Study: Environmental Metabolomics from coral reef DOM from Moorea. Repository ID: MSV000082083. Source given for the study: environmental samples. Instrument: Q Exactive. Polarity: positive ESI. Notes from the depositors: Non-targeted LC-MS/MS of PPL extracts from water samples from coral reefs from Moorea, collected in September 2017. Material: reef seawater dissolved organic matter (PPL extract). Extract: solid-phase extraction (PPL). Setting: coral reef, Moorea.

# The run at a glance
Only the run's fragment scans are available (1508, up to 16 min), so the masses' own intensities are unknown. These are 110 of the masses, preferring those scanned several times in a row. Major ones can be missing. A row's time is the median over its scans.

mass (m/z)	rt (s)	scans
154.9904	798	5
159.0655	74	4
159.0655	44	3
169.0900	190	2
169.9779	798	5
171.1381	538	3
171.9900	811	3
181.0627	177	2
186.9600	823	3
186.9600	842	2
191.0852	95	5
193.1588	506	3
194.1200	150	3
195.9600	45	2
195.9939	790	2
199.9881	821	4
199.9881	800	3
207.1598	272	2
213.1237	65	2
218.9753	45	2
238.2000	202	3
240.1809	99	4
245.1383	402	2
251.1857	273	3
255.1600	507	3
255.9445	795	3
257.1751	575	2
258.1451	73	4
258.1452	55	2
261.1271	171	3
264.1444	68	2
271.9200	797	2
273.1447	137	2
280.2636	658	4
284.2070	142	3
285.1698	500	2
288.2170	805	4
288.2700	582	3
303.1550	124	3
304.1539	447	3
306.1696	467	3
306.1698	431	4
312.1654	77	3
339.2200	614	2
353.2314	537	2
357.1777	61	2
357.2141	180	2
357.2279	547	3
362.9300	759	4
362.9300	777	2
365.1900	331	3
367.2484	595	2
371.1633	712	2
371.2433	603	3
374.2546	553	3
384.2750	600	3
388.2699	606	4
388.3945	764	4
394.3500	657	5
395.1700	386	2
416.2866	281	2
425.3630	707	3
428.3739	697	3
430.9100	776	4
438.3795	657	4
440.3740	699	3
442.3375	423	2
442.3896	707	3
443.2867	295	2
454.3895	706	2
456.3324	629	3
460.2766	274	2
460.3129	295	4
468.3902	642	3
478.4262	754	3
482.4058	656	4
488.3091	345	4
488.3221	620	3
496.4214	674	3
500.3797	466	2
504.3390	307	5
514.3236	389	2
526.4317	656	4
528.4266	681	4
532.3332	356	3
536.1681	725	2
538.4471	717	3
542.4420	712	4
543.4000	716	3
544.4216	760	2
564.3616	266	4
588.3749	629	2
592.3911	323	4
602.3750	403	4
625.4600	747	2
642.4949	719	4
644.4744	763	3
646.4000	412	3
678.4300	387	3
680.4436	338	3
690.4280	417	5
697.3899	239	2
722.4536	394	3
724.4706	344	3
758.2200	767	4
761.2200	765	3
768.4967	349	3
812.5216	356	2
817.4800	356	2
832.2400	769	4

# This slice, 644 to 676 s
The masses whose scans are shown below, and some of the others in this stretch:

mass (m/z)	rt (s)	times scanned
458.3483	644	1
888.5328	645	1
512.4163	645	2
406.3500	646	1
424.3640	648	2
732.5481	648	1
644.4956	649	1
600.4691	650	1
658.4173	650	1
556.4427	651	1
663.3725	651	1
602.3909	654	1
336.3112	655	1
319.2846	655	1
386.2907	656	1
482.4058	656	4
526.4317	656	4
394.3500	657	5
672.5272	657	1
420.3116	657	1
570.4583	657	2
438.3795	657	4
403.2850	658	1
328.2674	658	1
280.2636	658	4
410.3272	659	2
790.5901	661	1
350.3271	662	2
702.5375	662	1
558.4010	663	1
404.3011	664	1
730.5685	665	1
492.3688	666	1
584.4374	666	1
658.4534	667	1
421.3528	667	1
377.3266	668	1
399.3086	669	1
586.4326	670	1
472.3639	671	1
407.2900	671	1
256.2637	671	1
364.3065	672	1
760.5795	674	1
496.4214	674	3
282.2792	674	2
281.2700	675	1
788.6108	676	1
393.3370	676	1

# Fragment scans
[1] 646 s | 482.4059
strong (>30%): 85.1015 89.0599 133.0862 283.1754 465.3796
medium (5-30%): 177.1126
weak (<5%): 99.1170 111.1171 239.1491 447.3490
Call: Ion C25H56NO7+, likely [M+NH4]+ of C25H52O7; structure open. Confidence 0.99. Class: Organooxygen compounds.
Peak formulas, by exact mass: 85.1015 C6H13+; 99.1170 C7H15+; 111.1171 C8H15+; 239.1491 C10H23O6+; 283.1754 C12H27O7+ (C13H29N lost); 465.3796 C25H53O7+ (NH3 lost)

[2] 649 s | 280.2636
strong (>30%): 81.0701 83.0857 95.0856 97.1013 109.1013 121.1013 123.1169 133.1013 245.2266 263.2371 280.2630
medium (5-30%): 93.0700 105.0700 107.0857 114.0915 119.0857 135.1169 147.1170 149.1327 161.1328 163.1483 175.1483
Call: Ion formula C18H34NO+; adduct and structure open. Confidence 0.99. Class: Fatty Acyls.
Peak formulas, by exact mass: 81.0701 C6H9+ (C12H25NO lost); 83.0857 C6H11+ (C12H23NO lost); 93.0700 C7H9+ (C11H25NO lost); 95.0856 C7H11+ (C11H23NO lost); 97.1013 C7H13+ (C11H21NO lost); 105.0700 C8H9+; 107.0857 C8H11+ (C10H23NO lost); 109.1013 C8H13+ (C10H21NO lost); 114.0915 C6H12NO+ (C12H22 lost); 119.0857 C9H11+; 121.1013 C9H13+ (C9H21NO lost); 123.1169 C9H15+ (C9H19NO lost); 133.1013 C10H13+; 135.1169 C10H15+ (C8H19NO lost); 147.1170 C11H15+; 149.1327 C11H17+ (C7H17NO lost); 163.1483 C12H19+ (C6H15NO lost); 245.2266 C18H29+ (H2O + NH3 lost); 263.2371 C18H31O+ (NH3 lost); 280.2630 C18H34NO+ precursor

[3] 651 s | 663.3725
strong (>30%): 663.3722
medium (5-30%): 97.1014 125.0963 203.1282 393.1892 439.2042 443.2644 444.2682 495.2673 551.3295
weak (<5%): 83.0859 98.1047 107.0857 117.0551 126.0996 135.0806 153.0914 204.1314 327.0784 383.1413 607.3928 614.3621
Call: Ion C34H56NaO11+, likely [M+Na]+ of C34H56O11; structure open. This ion alone may not settle the call. Confidence 0.81.
Peak formulas, by exact mass: 83.0859 C6H11+; 97.1014 C7H13+; 107.0857 C8H11+; 117.0551 C5H9O3+; 125.0963 C8H13O+; 135.0806 C9H11O+; 153.0914 C9H13O2+; 203.1282 C10H19O4+; 393.1892 C19H30NaO7+; 443.2644 C23H39O8+; 663.3722 C34H56NaO11+ precursor

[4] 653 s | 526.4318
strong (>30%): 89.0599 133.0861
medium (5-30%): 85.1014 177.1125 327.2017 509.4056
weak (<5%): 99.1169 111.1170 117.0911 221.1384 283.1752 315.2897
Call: Ion C27H60NO8+, likely [M+NH4]+ of C27H56O8; structure open. Confidence 0.96. Class: Organooxygen compounds.
Peak formulas, by exact mass: 85.1014 C6H13+; 99.1169 C7H15+; 111.1170 C8H15+; 117.0911 C6H13O2+; 283.1752 C12H27O7+; 327.2017 C14H31O8+ (C13H29N lost); 509.4056 C27H57O8+ (NH3 lost)
Candidates for C27H56O8 [M+NH4]+, with the chance of each: CCCCCCCCCCCCCOCCOCCOCCOCCOCCOCCOCCO, p=19%; CCCCCCCCCCCC(C)OCCOCCOCCOCCOCCOCCOCCO (in silico), p=10%; not listed, p=71%

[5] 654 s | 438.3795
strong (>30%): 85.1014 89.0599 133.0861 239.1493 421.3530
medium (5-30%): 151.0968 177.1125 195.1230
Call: Ion C23H52NO6+, likely [M+NH4]+ of C23H48O6; structure open. Confidence 0.99. Class: Organooxygen compounds.
Peak formulas, by exact mass: 85.1014 C6H13+; 151.0968 C6H15O4+; 195.1230 C8H19O5+; 239.1493 C10H23O6+ (C13H29N lost); 421.3530 C23H49O6+ (NH3 lost)

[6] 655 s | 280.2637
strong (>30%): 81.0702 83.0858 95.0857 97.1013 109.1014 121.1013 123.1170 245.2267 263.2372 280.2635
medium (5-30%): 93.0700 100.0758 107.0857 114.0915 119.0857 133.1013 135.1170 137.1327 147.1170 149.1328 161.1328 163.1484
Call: Ion formula C18H34NO+; adduct and structure open. Confidence 0.99. Class: Fatty Acyls.
Peak formulas, by exact mass: 81.0702 C6H9+ (C12H25NO lost); 83.0858 C6H11+ (C12H23NO lost); 93.0700 C7H9+ (C11H25NO lost); 95.0857 C7H11+ (C11H23NO lost); 97.1013 C7H13+ (C11H21NO lost); 100.0758 C5H10NO+ (C13H24 lost); 107.0857 C8H11+ (C10H23NO lost); 109.1014 C8H13+ (C10H21NO lost); 114.0915 C6H12NO+ (C12H22 lost); 119.0857 C9H11+; 121.1013 C9H13+ (C9H21NO lost); 123.1170 C9H15+ (C9H19NO lost); 133.1013 C10H13+; 135.1170 C10H15+ (C8H19NO lost); 137.1327 C10H17+ (C8H17NO lost); 147.1170 C11H15+; 149.1328 C11H17+ (C7H17NO lost); 163.1484 C12H19+ (C6H15NO lost); 245.2267 C18H29+ (H2O + NH3 lost); 263.2372 C18H31O+ (NH3 lost); 280.2635 C18H34NO+ precursor

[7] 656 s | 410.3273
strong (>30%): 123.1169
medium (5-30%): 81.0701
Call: Ion formula C24H44NO4+; adduct and structure open. Confidence 1.00.
Peak formulas, by exact mass: 81.0701 C6H9+; 123.1169 C9H15+

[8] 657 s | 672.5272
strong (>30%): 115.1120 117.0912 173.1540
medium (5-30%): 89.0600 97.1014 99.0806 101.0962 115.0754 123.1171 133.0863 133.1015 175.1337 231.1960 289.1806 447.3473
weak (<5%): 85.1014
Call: Ion C34H74NO11+, likely [M+NH4]+ of C34H70O11; structure open. Confidence 0.94. Class: Organooxygen compounds.
Peak formulas, by exact mass: 85.1014 C6H13+; 89.0600 C4H9O2+; 97.1014 C7H13+; 99.0806 C6H11O+; 101.0962 C6H13O+; 115.0754 C6H11O2+; 115.1120 C7H15O+; 117.0912 C6H13O2+; 123.1171 C9H15+; 133.0863 C6H13O3+; 133.1015 C10H13+; 173.1540 C10H21O2+; 175.1337 C9H19O3+; 231.1960 C13H27O3+; 289.1806 C18H25O3+
Candidates for C34H70O11 [M+NH4]+, with the chance of each: CCCCOC(C)COC(C)COC(C)COC(C)COC(C)COC(C)COC(C)COC(C)COC(C)COC(C)CO, p=15%; CCCCOCC(C)OCC(C)OCC(C)OCC(C)OCC(C)OCC(C)OCC(C)OCC(C)OCC(C)OCC(C)O (in silico), p=12%; not listed, p=73%

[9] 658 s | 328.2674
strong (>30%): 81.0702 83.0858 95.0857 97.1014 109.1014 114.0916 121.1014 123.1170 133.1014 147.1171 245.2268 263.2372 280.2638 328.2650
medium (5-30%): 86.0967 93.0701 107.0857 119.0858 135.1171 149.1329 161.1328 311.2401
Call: Best ion formula, uncertain: C19H38NOS+. This ion alone may not settle the call. Confidence 0.89.
Peak formulas, by exact mass: 81.0702 C6H9+; 83.0858 C6H11+; 86.0967 C5H12N+; 93.0701 C7H9+; 95.0857 C7H11+; 97.1014 C7H13+; 107.0857 C8H11+; 109.1014 C8H13+; 114.0916 C6H12NO+; 119.0858 C9H11+; 121.1014 C9H13+; 123.1170 C9H15+; 133.1014 C10H13+; 135.1171 C10H15+; 147.1171 C11H15+; 149.1329 C11H17+; 161.1328 C12H17+; 245.2268 C18H29+; 263.2372 C18H31O+; 280.2638 C18H34NO+ (CH4S lost); 311.2401 C19H35OS+ (NH3 lost); 328.2650 C19H38NOS+ precursor

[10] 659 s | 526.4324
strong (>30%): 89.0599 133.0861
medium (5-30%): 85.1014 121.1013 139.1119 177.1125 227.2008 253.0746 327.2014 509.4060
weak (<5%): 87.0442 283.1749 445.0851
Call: Ion C27H60NO8+, likely [M+NH4]+ of C27H56O8; structure open. Confidence 0.95. Class: Organooxygen compounds.
Peak formulas, by exact mass: 85.1014 C6H13+; 87.0442 C4H7O2+; 121.1013 C9H13+; 139.1119 C9H15O+; 227.2008 C14H27O2+; 283.1749 C12H27O7+; 327.2014 C14H31O8+ (C13H29N lost); 509.4060 C27H57O8+ (NH3 lost)
Candidates for C27H56O8 [M+NH4]+, with the chance of each: CCCCCCCCCCCCCOCCOCCOCCOCCOCCOCCOCCO, p=19%; CCCCCCCCCCCC(C)OCCOCCOCCOCCOCCOCCOCCO (in silico), p=10%; not listed, p=71%

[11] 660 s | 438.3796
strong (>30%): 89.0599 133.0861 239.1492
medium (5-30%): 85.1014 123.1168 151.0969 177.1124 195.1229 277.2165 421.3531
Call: Ion C23H52NO6+, likely [M+NH4]+ of C23H48O6; structure open. Confidence 0.97. Class: Organooxygen compounds.
Peak formulas, by exact mass: 85.1014 C6H13+; 123.1168 C9H15+; 151.0969 C6H15O4+; 195.1229 C8H19O5+; 239.1492 C10H23O6+ (C13H29N lost); 421.3531 C23H49O6+ (NH3 lost)

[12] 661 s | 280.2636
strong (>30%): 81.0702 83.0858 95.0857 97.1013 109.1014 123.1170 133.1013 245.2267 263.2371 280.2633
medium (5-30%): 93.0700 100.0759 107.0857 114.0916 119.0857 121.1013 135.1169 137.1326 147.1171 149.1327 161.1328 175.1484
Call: Ion formula C18H34NO+; adduct and structure open. Confidence 0.99. Class: Fatty Acyls.
Peak formulas, by exact mass: 81.0702 C6H9+ (C12H25NO lost); 83.0858 C6H11+ (C12H23NO lost); 93.0700 C7H9+ (C11H25NO lost); 95.0857 C7H11+ (C11H23NO lost); 97.1013 C7H13+ (C11H21NO lost); 100.0759 C5H10NO+ (C13H24 lost); 107.0857 C8H11+ (C10H23NO lost); 109.1014 C8H13+ (C10H21NO lost); 114.0916 C6H12NO+ (C12H22 lost); 119.0857 C9H11+; 121.1013 C9H13+ (C9H21NO lost); 123.1170 C9H15+ (C9H19NO lost); 133.1013 C10H13+; 135.1169 C10H15+ (C8H19NO lost); 137.1326 C10H17+ (C8H17NO lost); 147.1171 C11H15+; 149.1327 C11H17+ (C7H17NO lost); 245.2267 C18H29+ (H2O + NH3 lost); 263.2371 C18H31O+ (NH3 lost); 280.2633 C18H34NO+ precursor

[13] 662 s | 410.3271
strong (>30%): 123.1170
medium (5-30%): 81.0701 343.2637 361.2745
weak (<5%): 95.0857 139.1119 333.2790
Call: Ion C24H44NO4+, likely [M+NH4]+ of C24H40O4; structure open. Confidence 0.91.
Peak formulas, by exact mass: 81.0701 C6H9+; 95.0857 C7H11+; 123.1170 C9H15+; 139.1119 C9H15O+; 333.2790 C22H37O2+ (C2H7NO2 lost); 343.2637 C23H35O2+; 361.2745 C23H37O3+

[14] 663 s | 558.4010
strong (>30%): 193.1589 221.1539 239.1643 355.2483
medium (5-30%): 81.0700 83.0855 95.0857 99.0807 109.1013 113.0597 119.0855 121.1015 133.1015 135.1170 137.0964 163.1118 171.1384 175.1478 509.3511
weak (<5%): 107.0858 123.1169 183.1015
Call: Ion C30H56NO8+, likely [M+NH4]+ of C30H52O8; structure open. Confidence 0.97.
Peak formulas, by exact mass: 81.0700 C6H9+; 83.0855 C6H11+; 95.0857 C7H11+; 99.0807 C6H11O+; 107.0858 C8H11+; 109.1013 C8H13+; 113.0597 C6H9O2+; 119.0855 C9H11+; 121.1015 C9H13+; 123.1169 C9H15+; 133.1015 C10H13+; 135.1170 C10H15+; 137.0964 C9H13O+; 163.1118 C11H15O+; 171.1384 C10H19O2+; 175.1478 C13H19+; 183.1015 C10H15O3+; 193.1589 C13H21O+; 221.1539 C14H21O2+; 239.1643 C14H23O3+; 355.2483 C20H35O5+

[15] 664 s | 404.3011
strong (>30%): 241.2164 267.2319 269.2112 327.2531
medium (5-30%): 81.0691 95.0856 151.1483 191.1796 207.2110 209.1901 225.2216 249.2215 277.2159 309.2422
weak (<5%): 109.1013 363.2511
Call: Ion C21H42NO6+, likely [M+NH4]+ of C21H38O6; structure open. Confidence 0.99.
Peak formulas, by exact mass: 81.0691 C6H9+; 95.0856 C7H11+; 109.1013 C8H13+; 151.1483 C11H19+; 191.1796 C14H23+; 207.2110 C15H27+ (C6H15NO6 lost); 209.1901 C14H25O+ (C7H17NO5 lost); 225.2216 C15H29O+ (C6H13NO5 lost); 241.2164 C15H29O2+ (C6H13NO4 lost); 267.2319 C17H31O2+ (C4H11NO4 lost); 269.2112 C16H29O3+ (C5H13NO3 lost); 277.2159 C18H29O2+; 309.2422 C19H33O3+; 327.2531 C19H35O4+ (C2H7NO2 lost)

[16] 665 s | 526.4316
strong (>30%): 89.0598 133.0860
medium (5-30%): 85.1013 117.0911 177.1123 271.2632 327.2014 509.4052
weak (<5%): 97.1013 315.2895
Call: Ion C27H60NO8+, likely [M+NH4]+ of C27H56O8; structure open. Confidence 0.96. Class: Organooxygen compounds.
Peak formulas, by exact mass: 85.1013 C6H13+; 97.1013 C7H13+; 117.0911 C6H13O2+; 271.2632 C17H35O2+; 327.2014 C14H31O8+ (C13H29N lost); 509.4052 C27H57O8+ (NH3 lost)
Candidates for C27H56O8 [M+NH4]+, with the chance of each: CCCCCCCCCCCCCOCCOCCOCCOCCOCCOCCOCCO, p=19%; CCCCCCCCCCCC(C)OCCOCCOCCOCCOCCOCCOCCO (in silico), p=10%; not listed, p=71%

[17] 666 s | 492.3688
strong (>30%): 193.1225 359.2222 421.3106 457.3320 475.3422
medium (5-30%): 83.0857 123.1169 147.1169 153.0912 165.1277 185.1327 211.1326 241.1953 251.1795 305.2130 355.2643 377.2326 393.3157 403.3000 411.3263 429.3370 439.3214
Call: Ion C29H50NO5+, likely [M+NH4]+ of C29H46O5; structure open. Confidence 0.97.
Peak formulas, by exact mass: 83.0857 C6H11+; 123.1169 C9H15+; 147.1169 C11H15+; 153.0912 C9H13O2+; 165.1277 C11H17O+; 185.1327 C14H17+; 193.1225 C12H17O2+; 211.1326 C12H19O3+; 241.1953 C18H25+; 251.1795 C19H23+; 377.2326 C22H33O5+ (C7H17N lost); 393.3157 C28H41O+; 403.3000 C29H39O+; 411.3263 C28H43O2+; 421.3106 C29H41O2+; 429.3370 C28H45O3+ (CH5NO2 lost); 439.3214 C29H43O3+ (2 H2O + NH3 lost); 457.3320 C29H45O4+ (H2O + NH3 lost); 475.3422 C29H47O5+ (NH3 lost)

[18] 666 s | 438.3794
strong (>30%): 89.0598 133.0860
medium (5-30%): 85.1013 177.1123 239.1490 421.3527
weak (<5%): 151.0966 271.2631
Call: Ion C23H52NO6+, likely [M+NH4]+ of C23H48O6; structure open. Confidence 0.99. Class: Organooxygen compounds.
Peak formulas, by exact mass: 85.1013 C6H13+; 151.0966 C6H15O4+; 239.1490 C10H23O6+ (C13H29N lost); 421.3527 C23H49O6+ (NH3 lost)

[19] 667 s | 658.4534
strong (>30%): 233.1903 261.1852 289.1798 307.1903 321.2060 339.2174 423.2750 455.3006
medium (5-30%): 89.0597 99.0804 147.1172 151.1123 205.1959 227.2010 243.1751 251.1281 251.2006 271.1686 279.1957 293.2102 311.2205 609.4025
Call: Ion C35H64NO10+, likely [M+NH4]+ of C35H60O10; structure open. Confidence 0.84.
Peak formulas, by exact mass: 99.0804 C6H11O+; 147.1172 C11H15+; 151.1123 C10H15O+; 205.1959 C15H25+; 227.2010 C14H27O2+; 233.1903 C16H25O+; 243.1751 C17H23O+; 251.1281 C14H19O4+; 251.2006 C16H27O2+; 261.1852 C17H25O2+; 279.1957 C17H27O3+; 289.1798 C18H25O3+; 307.1903 C18H27O4+; 321.2060 C19H29O4+; 339.2174 C19H31O5+; 423.2750 C24H39O6+; 455.3006 C25H43O7+; 609.4025 C34H57O9+

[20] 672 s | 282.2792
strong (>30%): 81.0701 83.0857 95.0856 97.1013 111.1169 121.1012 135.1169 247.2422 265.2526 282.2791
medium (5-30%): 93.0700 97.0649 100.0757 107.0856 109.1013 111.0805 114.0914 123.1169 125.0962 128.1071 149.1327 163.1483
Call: Ion formula C18H36NO+; adduct and structure open. Confidence 1.00. Class: Fatty Acyls.
Peak formulas, by exact mass: 81.0701 C6H9+; 83.0857 C6H11+ (C12H25NO lost); 93.0700 C7H9+; 95.0856 C7H11+ (C11H25NO lost); 97.0649 C6H9O+ (C12H27N lost); 97.1013 C7H13+ (C11H23NO lost); 100.0757 C5H10NO+ (C13H26 lost); 107.0856 C8H11+; 109.1013 C8H13+ (C10H23NO lost); 111.0805 C7H11O+ (C11H25N lost); 111.1169 C8H15+ (C10H21NO lost); 114.0914 C6H12NO+ (C12H24 lost); 121.1012 C9H13+; 123.1169 C9H15+ (C9H21NO lost); 125.0962 C8H13O+ (C10H23N lost); 128.1071 C7H14NO+ (C11H22 lost); 135.1169 C10H15+; 149.1327 C11H17+; 247.2422 C18H31+ (H2O + NH3 lost); 265.2526 C18H33O+ (NH3 lost); 282.2791 C18H36NO+ precursor

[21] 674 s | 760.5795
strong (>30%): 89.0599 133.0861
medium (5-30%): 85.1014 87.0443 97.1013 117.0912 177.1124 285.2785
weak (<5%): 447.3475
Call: Ion C38H82NO13+, likely [M+NH4]+ of C38H78O13; structure open. Confidence 0.97. Class: Organooxygen compounds.
Peak formulas, by exact mass: 85.1014 C6H13+; 87.0443 C4H7O2+; 89.0599 C4H9O2+; 97.1013 C7H13+; 117.0912 C6H13O2+; 133.0861 C6H13O3+; 177.1124 C8H17O4+; 285.2785 C18H37O2+

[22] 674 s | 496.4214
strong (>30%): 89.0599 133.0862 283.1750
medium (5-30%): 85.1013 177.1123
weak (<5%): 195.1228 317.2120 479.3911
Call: Ion C26H58NO7+, likely [M+NH4]+ of C26H54O7; structure open. Confidence 0.91. Class: Organooxygen compounds.
Peak formulas, by exact mass: 85.1013 C6H13+; 195.1228 C8H19O5+; 283.1750 C12H27O7+

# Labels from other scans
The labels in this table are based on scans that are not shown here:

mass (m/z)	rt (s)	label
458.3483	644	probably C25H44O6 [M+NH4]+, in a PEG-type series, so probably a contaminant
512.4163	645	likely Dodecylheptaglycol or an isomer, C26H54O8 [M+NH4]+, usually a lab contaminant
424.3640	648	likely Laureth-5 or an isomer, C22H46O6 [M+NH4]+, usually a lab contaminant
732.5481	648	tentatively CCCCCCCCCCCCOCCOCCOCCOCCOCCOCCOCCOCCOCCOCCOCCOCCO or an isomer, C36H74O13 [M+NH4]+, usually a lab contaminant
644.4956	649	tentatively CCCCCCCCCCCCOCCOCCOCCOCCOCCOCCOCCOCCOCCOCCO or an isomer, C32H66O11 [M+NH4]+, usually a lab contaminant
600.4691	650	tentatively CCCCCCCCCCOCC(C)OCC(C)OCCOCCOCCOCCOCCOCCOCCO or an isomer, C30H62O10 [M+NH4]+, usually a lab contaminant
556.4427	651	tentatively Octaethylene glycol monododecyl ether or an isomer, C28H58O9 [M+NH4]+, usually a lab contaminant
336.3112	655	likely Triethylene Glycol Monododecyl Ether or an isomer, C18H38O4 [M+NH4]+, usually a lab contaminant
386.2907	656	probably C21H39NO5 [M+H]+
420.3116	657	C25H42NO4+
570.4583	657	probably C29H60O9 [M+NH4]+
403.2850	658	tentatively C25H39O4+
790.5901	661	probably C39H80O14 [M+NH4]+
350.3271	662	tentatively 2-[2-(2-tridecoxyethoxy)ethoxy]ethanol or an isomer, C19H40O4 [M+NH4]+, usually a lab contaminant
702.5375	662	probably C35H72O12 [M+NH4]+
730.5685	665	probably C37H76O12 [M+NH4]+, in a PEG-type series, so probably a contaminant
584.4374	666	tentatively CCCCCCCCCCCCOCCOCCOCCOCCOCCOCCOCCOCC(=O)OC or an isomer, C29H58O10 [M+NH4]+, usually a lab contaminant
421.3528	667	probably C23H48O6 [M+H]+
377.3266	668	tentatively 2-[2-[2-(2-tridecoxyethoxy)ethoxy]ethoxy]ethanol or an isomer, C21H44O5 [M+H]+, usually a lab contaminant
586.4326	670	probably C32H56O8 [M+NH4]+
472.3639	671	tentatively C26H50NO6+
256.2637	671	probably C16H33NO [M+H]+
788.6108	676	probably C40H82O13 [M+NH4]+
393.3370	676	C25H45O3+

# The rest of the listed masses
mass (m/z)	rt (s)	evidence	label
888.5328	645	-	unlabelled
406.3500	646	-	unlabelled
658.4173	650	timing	probably [M+NH4]+ of the molecule that gives 663.3725 (C34H56O11)
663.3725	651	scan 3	probably C34H56O11 [M+Na]+
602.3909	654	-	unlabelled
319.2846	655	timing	probably [M+H]+ of the molecule that gives 336.3112 (likely Triethylene Glycol Monododecyl Ether or an isomer), usually a lab contaminant
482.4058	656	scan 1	probably C25H52O7 [M+NH4]+
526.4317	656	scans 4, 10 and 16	probably C27H56O8 [M+NH4]+
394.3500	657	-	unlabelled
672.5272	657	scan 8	probably C34H70O11 [M+NH4]+, in a PEG-type series, so probably a contaminant
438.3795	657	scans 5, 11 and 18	probably C23H48O6 [M+NH4]+
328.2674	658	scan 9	tentatively C19H38NOS+
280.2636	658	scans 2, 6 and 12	C18H34NO+
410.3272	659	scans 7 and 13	probably C24H40O4 [M+NH4]+
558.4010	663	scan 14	probably C30H52O8 [M+NH4]+
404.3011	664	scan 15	probably C21H38O6 [M+NH4]+
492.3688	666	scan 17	probably C29H46O5 [M+NH4]+
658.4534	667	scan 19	probably C35H60O10 [M+NH4]+
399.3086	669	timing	probably [M+Na]+ of the molecule that gives 377.3266 (C21H44O5), usually a lab contaminant
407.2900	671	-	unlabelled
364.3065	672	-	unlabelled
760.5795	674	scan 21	probably C38H78O13 [M+NH4]+
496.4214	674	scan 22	probably C26H54O7 [M+NH4]+, in a PEG-type series, so probably a contaminant
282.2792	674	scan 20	C18H36NO+
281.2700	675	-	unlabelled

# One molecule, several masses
- At 651 s, 2 masses probably come from one molecule, C34H56O11: 663.3725 [M+Na]+ and 658.4173 [M+NH4]+.
- At 655 s, 2 masses probably come from one molecule, likely Triethylene Glycol Monododecyl Ether or an isomer (C18H38O4), usually a lab contaminant: 336.3112 [M+NH4]+ and 319.2846 [M+H]+.
- At 668 s, 2 masses probably come from one molecule, tentatively 2-[2-[2-(2-tridecoxyethoxy)ethoxy]ethoxy]ethanol or an isomer (C21H44O5), usually a lab contaminant: 377.3266 [M+H]+ and 399.3086 [M+Na]+.